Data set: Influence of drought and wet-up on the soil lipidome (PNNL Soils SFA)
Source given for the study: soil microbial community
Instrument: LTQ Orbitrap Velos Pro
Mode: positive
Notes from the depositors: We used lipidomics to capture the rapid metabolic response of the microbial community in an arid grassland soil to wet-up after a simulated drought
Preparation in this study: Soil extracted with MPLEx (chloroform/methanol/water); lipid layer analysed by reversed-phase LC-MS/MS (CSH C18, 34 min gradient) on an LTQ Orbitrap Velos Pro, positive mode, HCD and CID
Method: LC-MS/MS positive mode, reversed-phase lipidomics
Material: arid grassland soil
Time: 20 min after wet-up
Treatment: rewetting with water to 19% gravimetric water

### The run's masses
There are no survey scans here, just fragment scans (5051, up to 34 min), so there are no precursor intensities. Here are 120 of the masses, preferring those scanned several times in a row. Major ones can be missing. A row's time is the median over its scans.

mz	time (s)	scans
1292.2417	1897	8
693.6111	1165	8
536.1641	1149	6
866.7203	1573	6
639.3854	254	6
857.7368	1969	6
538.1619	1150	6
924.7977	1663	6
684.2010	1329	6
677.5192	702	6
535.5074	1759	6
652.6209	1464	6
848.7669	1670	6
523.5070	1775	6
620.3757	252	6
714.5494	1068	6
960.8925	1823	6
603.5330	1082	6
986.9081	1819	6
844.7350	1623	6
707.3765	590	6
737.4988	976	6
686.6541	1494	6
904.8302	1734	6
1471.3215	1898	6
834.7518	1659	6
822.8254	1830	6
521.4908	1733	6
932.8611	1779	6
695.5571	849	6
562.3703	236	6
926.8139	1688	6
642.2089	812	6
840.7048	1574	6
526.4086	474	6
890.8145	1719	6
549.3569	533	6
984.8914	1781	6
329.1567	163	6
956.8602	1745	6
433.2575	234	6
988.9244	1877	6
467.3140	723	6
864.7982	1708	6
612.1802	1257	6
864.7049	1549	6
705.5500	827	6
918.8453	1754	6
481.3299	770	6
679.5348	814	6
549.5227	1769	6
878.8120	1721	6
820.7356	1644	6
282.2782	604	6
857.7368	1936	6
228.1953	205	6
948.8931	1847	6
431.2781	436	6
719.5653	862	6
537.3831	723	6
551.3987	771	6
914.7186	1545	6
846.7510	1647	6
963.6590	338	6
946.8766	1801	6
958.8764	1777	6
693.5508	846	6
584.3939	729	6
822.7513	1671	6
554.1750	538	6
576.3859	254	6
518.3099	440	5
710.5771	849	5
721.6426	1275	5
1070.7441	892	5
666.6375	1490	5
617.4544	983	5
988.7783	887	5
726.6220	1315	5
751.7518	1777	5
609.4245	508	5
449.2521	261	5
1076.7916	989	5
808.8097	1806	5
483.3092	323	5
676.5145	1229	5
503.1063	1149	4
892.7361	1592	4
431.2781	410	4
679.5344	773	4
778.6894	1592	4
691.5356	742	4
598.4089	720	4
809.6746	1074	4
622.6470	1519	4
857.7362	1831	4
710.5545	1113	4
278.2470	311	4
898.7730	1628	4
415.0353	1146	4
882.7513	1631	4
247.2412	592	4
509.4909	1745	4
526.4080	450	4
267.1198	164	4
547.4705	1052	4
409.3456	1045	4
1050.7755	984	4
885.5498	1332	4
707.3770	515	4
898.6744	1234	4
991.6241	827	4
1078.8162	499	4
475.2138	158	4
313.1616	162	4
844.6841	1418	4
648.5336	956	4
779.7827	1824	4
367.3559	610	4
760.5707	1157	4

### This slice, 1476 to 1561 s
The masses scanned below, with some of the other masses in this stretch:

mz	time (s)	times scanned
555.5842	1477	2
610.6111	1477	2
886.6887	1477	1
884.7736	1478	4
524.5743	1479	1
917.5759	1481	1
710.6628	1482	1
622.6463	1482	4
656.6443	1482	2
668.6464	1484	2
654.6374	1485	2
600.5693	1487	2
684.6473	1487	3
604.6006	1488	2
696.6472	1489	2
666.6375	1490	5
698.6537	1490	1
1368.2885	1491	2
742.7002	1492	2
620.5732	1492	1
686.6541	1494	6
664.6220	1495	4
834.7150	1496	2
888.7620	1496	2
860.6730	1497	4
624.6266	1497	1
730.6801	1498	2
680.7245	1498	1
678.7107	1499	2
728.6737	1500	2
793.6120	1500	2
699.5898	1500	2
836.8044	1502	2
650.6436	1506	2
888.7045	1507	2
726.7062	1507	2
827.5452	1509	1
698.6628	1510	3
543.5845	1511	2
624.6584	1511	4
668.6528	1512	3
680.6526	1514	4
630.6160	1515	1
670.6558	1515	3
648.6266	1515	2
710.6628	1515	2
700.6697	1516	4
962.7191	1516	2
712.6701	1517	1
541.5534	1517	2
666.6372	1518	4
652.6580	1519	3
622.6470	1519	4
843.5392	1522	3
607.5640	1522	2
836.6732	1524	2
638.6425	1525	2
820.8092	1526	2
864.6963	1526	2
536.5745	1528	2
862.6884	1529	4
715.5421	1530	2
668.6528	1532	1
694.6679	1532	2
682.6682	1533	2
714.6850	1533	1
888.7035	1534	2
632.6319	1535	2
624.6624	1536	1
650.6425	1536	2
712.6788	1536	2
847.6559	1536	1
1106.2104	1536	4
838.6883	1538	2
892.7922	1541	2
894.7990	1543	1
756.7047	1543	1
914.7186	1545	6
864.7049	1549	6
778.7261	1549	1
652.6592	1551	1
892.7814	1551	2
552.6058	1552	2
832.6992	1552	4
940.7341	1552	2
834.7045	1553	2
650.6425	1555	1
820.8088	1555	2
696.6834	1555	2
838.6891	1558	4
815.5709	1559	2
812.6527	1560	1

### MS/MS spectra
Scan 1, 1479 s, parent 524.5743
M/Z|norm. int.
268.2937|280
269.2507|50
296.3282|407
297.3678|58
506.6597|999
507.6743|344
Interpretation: Ion formula probably C35H74NO+. This scan alone may not settle the call.

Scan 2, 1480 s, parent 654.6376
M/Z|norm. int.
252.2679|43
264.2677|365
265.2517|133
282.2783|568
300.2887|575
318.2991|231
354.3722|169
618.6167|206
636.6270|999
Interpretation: Likely the lipid Cer 41:0;O3 (C41H83NO4, [M+H]+). (p = 0.78).
Annotated peaks: 252.2679 C17H34N+ | 264.2677 C18H34N+ | 265.2517 C18H33O+ | 282.2783 C18H36NO+ | 300.2887 C18H38NO2+ | 318.2991 C18H40NO3+ | 354.3722 C23H48NO+ | 618.6167 C41H80NO2+ loss of 2 H2O | 636.6270 C41H82NO3+ loss of H2O

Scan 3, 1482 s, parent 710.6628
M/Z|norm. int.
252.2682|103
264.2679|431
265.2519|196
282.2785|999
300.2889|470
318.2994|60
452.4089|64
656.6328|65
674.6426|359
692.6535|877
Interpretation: Tentatively the lipid Cer 44:1;O4 (C44H87NO5, [M+H]+). (p = 0.58).
Annotated peaks: 252.2682 C17H34N+ | 264.2679 C18H34N+ | 265.2519 C18H33O+ | 282.2785 C18H36NO+ | 300.2889 C18H38NO2+ | 318.2994 C18H40NO3+ | 452.4089 C28H54NO3+ | 656.6328 C44H82NO2+ loss of 3 H2O | 674.6426 C44H84NO3+ loss of 2 H2O | 692.6535 C44H86NO4+ loss of H2O

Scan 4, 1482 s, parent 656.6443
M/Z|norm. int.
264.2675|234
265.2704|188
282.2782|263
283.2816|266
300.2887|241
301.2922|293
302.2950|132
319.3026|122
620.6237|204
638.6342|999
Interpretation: Ion formula probably C41H84NO4+. What was isolated is the M+2 isotope of that ion.

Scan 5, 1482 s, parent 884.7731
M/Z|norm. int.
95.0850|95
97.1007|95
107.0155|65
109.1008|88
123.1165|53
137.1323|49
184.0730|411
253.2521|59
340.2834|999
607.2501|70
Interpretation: Small ions: 123.1165 C9H15+, 109.1008 C8H13+, 97.1007 C7H13+, 95.0850 C7H11+. No confident formula. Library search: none.

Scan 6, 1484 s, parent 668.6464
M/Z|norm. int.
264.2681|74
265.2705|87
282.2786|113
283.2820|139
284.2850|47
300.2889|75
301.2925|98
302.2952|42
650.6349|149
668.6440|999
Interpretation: Neutral losses: H2O to 650.6349. No confident formula. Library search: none.

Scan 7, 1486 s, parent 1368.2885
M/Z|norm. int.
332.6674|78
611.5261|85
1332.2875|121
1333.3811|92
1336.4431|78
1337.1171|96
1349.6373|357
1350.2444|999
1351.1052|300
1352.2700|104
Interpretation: The ion is C84H171N2O10+. Another ion of the same compound would help confirm this. Much of the strong signal is not assigned to this ion.

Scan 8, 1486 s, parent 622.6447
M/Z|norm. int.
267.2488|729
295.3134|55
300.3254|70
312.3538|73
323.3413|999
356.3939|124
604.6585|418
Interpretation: Ion formula probably C41H84NO2+. This scan alone may not settle the call. Much of the strong signal is not assigned to this ion.

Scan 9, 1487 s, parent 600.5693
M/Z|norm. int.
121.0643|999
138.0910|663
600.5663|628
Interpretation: Tentatively N-[2-(4-hydroxyphenyl)ethyl]dotriacontanamide, CCCCCCCCCCCCCCCCCCCCCCCCCCCCCCCC(=O)NCCc1ccc(O)cc1 or a related isomer (C40H73NO2, [M+H]+). (p = 0.60). Class: Phenols.
Annotated peaks: 121.0643 C8H9O+ | 138.0910 C8H12NO+ | 600.5663 precursor

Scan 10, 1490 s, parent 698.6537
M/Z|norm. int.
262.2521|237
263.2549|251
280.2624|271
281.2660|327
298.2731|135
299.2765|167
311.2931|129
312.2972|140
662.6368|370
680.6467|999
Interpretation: Ion formula probably C43H86NO5+. What was isolated is the M+2 isotope of that ion.

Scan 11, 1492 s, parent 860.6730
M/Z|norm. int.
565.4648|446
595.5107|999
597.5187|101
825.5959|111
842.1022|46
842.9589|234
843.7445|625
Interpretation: Ion formula probably C55H90NO6+.

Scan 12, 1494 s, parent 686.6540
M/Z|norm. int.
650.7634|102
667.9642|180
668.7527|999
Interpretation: The ion is C42H86NO5+. What was isolated is the M+2 isotope of that ion.

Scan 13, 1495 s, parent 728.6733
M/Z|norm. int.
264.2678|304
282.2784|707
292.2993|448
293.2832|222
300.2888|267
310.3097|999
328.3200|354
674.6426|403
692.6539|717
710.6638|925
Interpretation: Tentatively the lipid Cer 44:0;O5 (C44H89NO6, [M+H]+). (p = 0.56).
Annotated peaks: 264.2678 C18H34N+ | 282.2784 C18H36NO+ | 292.2993 C20H38N+ | 293.2832 C20H37O+ | 300.2888 C18H38NO2+ | 310.3097 C20H40NO+ | 328.3200 C20H42NO2+ | 674.6426 C44H84NO3+ loss of 3 H2O | 692.6539 C44H86NO4+ loss of 2 H2O | 710.6638 C44H88NO5+ loss of H2O

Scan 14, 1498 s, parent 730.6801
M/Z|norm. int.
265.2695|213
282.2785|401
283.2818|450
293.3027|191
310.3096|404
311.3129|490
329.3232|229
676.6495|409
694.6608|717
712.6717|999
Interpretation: Ion formula probably C44H90NO6+. What was isolated is the M+2 isotope of that ion.

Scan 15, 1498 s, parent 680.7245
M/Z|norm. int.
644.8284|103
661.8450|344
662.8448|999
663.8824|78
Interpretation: Likely inorganic or metal-containing ion. (p = 0.80)

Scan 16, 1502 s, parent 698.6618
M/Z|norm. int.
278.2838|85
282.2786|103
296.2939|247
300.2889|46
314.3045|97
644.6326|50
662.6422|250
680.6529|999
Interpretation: Tentatively the lipid Cer 43:0;O4 (C43H87NO5, [M+H]+). (p = 0.68).
Annotated peaks: 278.2838 C19H36N+ | 282.2786 C18H36NO+ | 296.2939 C19H38NO+ | 300.2889 C18H38NO2+ | 314.3045 C19H40NO2+ | 644.6326 C43H82NO2+ loss of 3 H2O | 662.6422 C43H84NO3+ loss of 2 H2O | 680.6529 C43H86NO4+ loss of H2O

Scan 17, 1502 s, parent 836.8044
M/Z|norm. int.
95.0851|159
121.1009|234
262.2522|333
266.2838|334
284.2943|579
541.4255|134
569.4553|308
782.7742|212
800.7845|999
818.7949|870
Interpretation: Likely the lipid Cer 53:1;O4 (C53H105NO5, [M+H]+). (p = 0.86).
Annotated peaks: 95.0851 C7H11+ | 121.1009 C9H13+ | 262.2522 C18H32N+ | 266.2838 C18H36N+ | 284.2943 C18H38NO+ | 782.7742 C53H100NO2+ loss of 3 H2O | 800.7845 C53H102NO3+ loss of 2 H2O | 818.7949 C53H104NO4+ loss of H2O

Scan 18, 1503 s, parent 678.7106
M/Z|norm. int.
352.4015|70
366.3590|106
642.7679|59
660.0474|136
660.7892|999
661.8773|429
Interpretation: Likely inorganic or metal-containing ion. (p = 0.65)

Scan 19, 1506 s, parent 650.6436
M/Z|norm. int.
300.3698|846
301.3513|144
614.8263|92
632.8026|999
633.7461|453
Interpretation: The ion is C42H84NO3+. This scan alone may not settle the call. Much of the strong signal is not assigned to this ion.

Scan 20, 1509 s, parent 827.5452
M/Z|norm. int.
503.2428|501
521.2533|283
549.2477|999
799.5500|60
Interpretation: Ion formula probably C53H71N4O4+. (p = 0.66).
Possible structures for C53H70N4O4 [M+H]+ (probability): C=Cc1c(C)c2cc3nc(c4c5[nH]c(cc6nc(cc1[nH]2)C(C)=C6CC)c(C)c5C(=O)C4=O)C(CCC(=O)OCC=C(C)CCCC(C)CCCC(C)CCCC(C)C)C3C (in silico): 8% | C=Cc1c(C)c2cc3nc(c4c5[nH]c(cc6nc(cc1[nH]2)C(C=O)=C6CC)c(C)c5C(=O)C4)C(CCC(=O)OCC=C(C)CCCC(C)CCCC(C)CCCC(C)C)C3C (in silico): 7% | something else: 85%
Annotated peaks: 503.2428 C32H31N4O2+ | 521.2533 C32H33N4O3+ | 549.2477 C33H33N4O4+ | 799.5500 C52H71N4O3+ loss of CO

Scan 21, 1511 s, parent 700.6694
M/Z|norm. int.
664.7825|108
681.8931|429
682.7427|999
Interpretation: The ion is C43H88NO5+. What was isolated is the M+2 isotope of that ion.

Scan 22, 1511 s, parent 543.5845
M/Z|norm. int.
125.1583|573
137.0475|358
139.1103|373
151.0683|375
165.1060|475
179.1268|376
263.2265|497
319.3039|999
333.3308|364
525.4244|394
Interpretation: Ion formula probably C39H75+. This scan alone may not settle the call. Much of the strong signal is not assigned to this ion.

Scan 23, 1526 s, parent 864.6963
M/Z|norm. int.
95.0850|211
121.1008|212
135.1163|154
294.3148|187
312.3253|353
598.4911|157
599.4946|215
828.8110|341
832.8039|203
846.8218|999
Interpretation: Small ions: 135.1163 C10H15+, 121.1008 C9H13+, 95.0850 C7H11+. No confident formula. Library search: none.

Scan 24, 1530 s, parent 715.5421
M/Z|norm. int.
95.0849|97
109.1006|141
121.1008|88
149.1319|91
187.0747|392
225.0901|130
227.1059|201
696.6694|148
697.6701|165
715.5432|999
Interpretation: Ion formula probably C51H71O2+. (p = 0.58).
Annotated peaks: 95.0849 C7H11+ | 109.1006 C8H13+ | 121.1008 C9H13+ | 149.1319 C11H17+ | 187.0747 C12H11O2+ | 225.0901 C15H13O2+ | 227.1059 C15H15O2+ | 715.5432 precursor

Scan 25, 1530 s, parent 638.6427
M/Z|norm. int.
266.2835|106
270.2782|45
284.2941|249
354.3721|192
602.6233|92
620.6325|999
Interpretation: Likely the lipid Cer 41:0;O2 (C41H83NO3, [M+H]+). (p = 0.80).
Annotated peaks: 266.2835 C18H36N+ | 270.2782 C17H36NO+ | 284.2941 C18H38NO+ | 354.3721 C23H48NO+ | 602.6233 C41H80NO+ loss of 2 H2O | 620.6325 C41H82NO2+ loss of H2O

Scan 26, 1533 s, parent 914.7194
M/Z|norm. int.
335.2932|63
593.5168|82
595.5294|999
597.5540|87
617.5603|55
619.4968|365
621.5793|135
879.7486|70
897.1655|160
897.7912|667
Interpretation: Ion formula probably C59H96NO6+.

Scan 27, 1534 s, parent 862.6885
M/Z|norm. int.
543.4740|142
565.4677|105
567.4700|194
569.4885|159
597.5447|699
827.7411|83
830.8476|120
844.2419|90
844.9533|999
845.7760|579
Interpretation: Ion formula probably C55H92NO6+. Much of the strong signal is not assigned to this ion.

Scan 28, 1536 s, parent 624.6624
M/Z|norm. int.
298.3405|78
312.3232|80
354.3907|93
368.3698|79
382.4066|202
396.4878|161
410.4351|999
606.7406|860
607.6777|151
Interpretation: Ion formula probably C41H86NO2+.

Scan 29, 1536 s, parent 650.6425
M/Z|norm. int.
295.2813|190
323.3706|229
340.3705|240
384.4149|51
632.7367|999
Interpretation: Ion formula probably C42H84NO3+. This scan alone may not settle the call. Much of the strong signal is not assigned to this ion.

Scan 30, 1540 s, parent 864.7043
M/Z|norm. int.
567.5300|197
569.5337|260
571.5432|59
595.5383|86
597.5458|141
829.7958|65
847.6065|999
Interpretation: The ion is C55H94NO6+. This scan alone may not settle the call. Much of the strong signal is not assigned to this ion.

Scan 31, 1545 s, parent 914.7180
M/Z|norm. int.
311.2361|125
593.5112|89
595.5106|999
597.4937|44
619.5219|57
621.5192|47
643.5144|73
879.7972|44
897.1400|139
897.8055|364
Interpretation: The ion is C59H96NO6+. (p = 0.98). Class: Glycerolipids. This scan alone may not settle the call.
Annotated peaks: 311.2361 C22H31O+ | 593.5112 C37H69O5+ | 595.5106 C43H65N+• | 619.5219 C46H67+

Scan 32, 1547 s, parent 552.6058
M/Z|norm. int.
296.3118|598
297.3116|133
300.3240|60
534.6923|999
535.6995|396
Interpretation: Ion formula probably C37H78NO+.

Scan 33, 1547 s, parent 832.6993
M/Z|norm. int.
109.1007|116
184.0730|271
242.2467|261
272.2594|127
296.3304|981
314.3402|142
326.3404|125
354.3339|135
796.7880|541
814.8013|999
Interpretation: Small ions: 109.1007 C8H13+. No confident formula. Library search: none.

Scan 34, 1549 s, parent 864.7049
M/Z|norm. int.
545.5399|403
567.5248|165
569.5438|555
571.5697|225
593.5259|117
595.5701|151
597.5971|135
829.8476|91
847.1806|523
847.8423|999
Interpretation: Ion formula probably C55H94NO6+. Much of the strong signal is not assigned to this ion.

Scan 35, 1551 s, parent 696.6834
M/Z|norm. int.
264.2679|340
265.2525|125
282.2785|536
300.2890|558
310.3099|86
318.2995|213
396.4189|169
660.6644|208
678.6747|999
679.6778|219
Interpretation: Tentatively the lipid Cer 44:0;O3 (C44H89NO4, [M+H]+). (p = 0.65).
Annotated peaks: 264.2679 C18H34N+ | 265.2525 C18H33O+ | 282.2785 C18H36NO+ | 300.2890 C18H38NO2+ | 310.3099 C20H40NO+ | 318.2995 C18H40NO3+ | 396.4189 C26H54NO+ | 660.6644 C44H86NO2+ loss of 2 H2O | 678.6747 C44H88NO3+ loss of H2O

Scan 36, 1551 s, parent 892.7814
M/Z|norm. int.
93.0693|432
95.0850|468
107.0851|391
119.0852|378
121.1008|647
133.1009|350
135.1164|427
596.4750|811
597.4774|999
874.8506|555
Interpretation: Small ions: 135.1164 C10H15+, 133.1009 C10H13+, 121.1008 C9H13+, 119.0852 C9H11+, 107.0851 C8H11+, 95.0850 C7H11+, 93.0693 C7H9+. No confident formula. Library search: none.

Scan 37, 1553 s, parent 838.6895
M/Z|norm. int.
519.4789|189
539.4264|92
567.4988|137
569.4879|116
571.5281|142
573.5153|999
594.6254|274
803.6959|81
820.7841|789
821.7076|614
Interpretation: Ion formula probably C53H92NO6+.

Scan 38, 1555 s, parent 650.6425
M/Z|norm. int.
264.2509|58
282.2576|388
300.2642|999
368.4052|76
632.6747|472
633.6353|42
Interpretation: Ion formula probably C42H84NO3+. (p = 0.68)

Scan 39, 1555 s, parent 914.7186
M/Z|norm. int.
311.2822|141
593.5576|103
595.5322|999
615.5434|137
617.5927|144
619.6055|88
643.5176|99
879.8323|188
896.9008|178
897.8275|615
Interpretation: Ion formula probably C59H96NO6+. (p = 0.58).
Annotated peaks: 595.5322 C40H69NO2+•

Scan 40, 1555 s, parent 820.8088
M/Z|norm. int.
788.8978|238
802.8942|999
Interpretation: The ion is C53H106NO4+. This scan alone may not settle the call. Much of the strong signal is not assigned to this ion.

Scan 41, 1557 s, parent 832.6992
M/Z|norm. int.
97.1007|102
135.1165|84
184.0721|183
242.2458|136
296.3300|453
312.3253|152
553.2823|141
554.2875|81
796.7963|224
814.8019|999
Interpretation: Small ions: 135.1165 C10H15+, 97.1007 C7H13+. No confident formula. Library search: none.

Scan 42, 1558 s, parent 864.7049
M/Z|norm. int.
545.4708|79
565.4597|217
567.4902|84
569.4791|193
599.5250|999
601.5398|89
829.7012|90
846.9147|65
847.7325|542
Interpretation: Ion formula probably C55H94NO6+. This scan alone may not settle the call. (p = 0.85).
Annotated peaks: 545.4708 C39H61O+ | 565.4597 C38H61O3+ | 569.4791 C37H63NO3+• | 601.5398 C36H73O6+

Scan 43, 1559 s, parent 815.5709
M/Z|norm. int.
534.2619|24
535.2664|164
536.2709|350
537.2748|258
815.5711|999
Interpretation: Ion formula probably C53H73N4O3+. What was isolated is the M+2 isotope of that ion.

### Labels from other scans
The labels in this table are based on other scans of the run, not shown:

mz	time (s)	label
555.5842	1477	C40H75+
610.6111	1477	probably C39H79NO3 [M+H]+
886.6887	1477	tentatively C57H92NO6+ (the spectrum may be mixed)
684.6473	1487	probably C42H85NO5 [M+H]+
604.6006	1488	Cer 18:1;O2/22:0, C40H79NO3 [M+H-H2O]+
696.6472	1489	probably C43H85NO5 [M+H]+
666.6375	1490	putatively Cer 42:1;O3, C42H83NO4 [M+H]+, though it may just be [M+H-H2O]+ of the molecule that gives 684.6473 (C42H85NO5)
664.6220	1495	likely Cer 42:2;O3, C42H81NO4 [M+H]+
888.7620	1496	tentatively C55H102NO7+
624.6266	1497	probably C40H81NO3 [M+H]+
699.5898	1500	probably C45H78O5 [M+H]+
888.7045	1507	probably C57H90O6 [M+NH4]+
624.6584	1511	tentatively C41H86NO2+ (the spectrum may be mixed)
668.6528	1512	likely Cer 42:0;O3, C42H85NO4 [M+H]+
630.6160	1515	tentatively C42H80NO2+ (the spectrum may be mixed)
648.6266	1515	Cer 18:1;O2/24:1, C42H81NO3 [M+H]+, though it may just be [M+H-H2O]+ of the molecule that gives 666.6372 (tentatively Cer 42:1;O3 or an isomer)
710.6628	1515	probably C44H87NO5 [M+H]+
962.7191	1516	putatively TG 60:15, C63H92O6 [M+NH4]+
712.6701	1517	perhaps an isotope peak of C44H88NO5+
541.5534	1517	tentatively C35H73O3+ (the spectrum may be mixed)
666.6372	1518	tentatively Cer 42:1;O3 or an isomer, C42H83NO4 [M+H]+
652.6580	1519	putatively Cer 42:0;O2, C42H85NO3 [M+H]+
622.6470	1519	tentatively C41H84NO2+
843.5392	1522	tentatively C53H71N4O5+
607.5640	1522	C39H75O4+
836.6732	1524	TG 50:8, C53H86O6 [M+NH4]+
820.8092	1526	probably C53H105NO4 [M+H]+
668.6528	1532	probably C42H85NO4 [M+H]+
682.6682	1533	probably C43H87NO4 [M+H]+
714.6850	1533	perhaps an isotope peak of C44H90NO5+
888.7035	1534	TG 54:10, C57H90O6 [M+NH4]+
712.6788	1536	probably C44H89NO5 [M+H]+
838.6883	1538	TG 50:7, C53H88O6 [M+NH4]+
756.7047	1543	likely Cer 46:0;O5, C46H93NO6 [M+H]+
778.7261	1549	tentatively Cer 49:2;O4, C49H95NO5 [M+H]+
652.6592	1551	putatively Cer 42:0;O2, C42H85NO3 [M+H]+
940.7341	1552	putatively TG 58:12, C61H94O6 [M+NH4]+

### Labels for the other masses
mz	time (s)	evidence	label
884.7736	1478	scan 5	no label
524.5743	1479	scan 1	tentatively C35H74NO+
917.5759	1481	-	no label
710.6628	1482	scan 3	tentatively Cer 44:1;O4, C44H87NO5 [M+H]+
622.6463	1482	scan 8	tentatively C41H84NO2+ (the spectrum may be mixed)
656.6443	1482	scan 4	perhaps an isotope peak of C41H84NO4+
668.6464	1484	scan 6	no label
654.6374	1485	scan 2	likely Cer 41:0;O3, C41H83NO4 [M+H]+
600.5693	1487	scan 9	tentatively N-[2-(4-hydroxyphenyl)ethyl]dotriacontanamide or an isomer, C40H73NO2 [M+H]+
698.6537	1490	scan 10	perhaps an isotope peak of C43H86NO5+
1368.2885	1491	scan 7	probably C84H171N2O10+ (the spectrum may be mixed)
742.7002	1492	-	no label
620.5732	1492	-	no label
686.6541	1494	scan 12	perhaps an isotope peak of C42H86NO5+
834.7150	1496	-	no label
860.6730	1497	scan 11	tentatively C55H90NO6+
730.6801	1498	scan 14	perhaps an isotope peak of C44H90NO6+
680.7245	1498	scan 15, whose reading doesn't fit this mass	no label
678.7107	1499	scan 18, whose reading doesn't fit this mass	no label
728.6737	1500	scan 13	tentatively Cer 44:0;O5, C44H89NO6 [M+H]+
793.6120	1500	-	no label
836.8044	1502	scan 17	likely Cer 53:1;O4, C53H105NO5 [M+H]+
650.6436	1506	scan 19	probably C42H84NO3+ (the spectrum may be mixed)
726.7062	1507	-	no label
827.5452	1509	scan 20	tentatively C53H71N4O4+
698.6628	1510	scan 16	tentatively Cer 43:0;O4, C43H87NO5 [M+H]+
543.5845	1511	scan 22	tentatively C39H75+ (the spectrum may be mixed)
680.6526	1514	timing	probably [M+H-H2O]+ of the molecule that gives 698.6628 (tentatively Cer 43:0;O4)
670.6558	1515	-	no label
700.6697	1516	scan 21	perhaps an isotope peak of C43H88NO5+
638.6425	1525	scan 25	likely Cer 41:0;O2, C41H83NO3 [M+H]+
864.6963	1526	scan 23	no label
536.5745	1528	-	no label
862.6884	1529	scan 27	tentatively C55H92NO6+ (the spectrum may be mixed)
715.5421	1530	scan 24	tentatively C51H71O2+
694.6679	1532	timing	probably [M+H-H2O]+ of the molecule that gives 712.6788 (C44H89NO5)
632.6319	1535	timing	probably [M+H-2H2O]+ of the molecule that gives 668.6528 (C42H85NO4)
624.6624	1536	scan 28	tentatively C41H86NO2+
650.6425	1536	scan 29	tentatively C42H84NO3+ (the spectrum may be mixed)
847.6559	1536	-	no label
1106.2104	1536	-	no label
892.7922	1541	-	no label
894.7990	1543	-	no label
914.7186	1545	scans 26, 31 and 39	tentatively C59H96NO6+
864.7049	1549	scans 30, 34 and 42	probably C55H94NO6+ (the spectrum may be mixed)
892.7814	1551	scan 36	no label
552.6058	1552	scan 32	tentatively C37H78NO+
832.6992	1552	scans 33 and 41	no label
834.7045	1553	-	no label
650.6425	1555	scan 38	tentatively C42H84NO3+
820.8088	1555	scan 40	probably C53H106NO4+ (the spectrum may be mixed)
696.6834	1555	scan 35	tentatively Cer 44:0;O3, C44H89NO4 [M+H]+
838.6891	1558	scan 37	tentatively C53H92NO6+
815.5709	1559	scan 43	perhaps an isotope peak of C53H73N4O3+
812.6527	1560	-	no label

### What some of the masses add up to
- At 1510 s, 2 masses probably come from one molecule, tentatively Cer 43:0;O4 (C43H87NO5): 698.6628 [M+H]+ and 680.6526 [M+H-H2O]+.
- At 1532 s, 2 masses probably come from one molecule, C42H85NO4: 668.6528 [M+H]+ and 632.6319 [M+H-2H2O]+.
- At 1536 s, 2 masses probably come from one molecule, C44H89NO5: 712.6788 [M+H]+ and 694.6679 [M+H-H2O]+.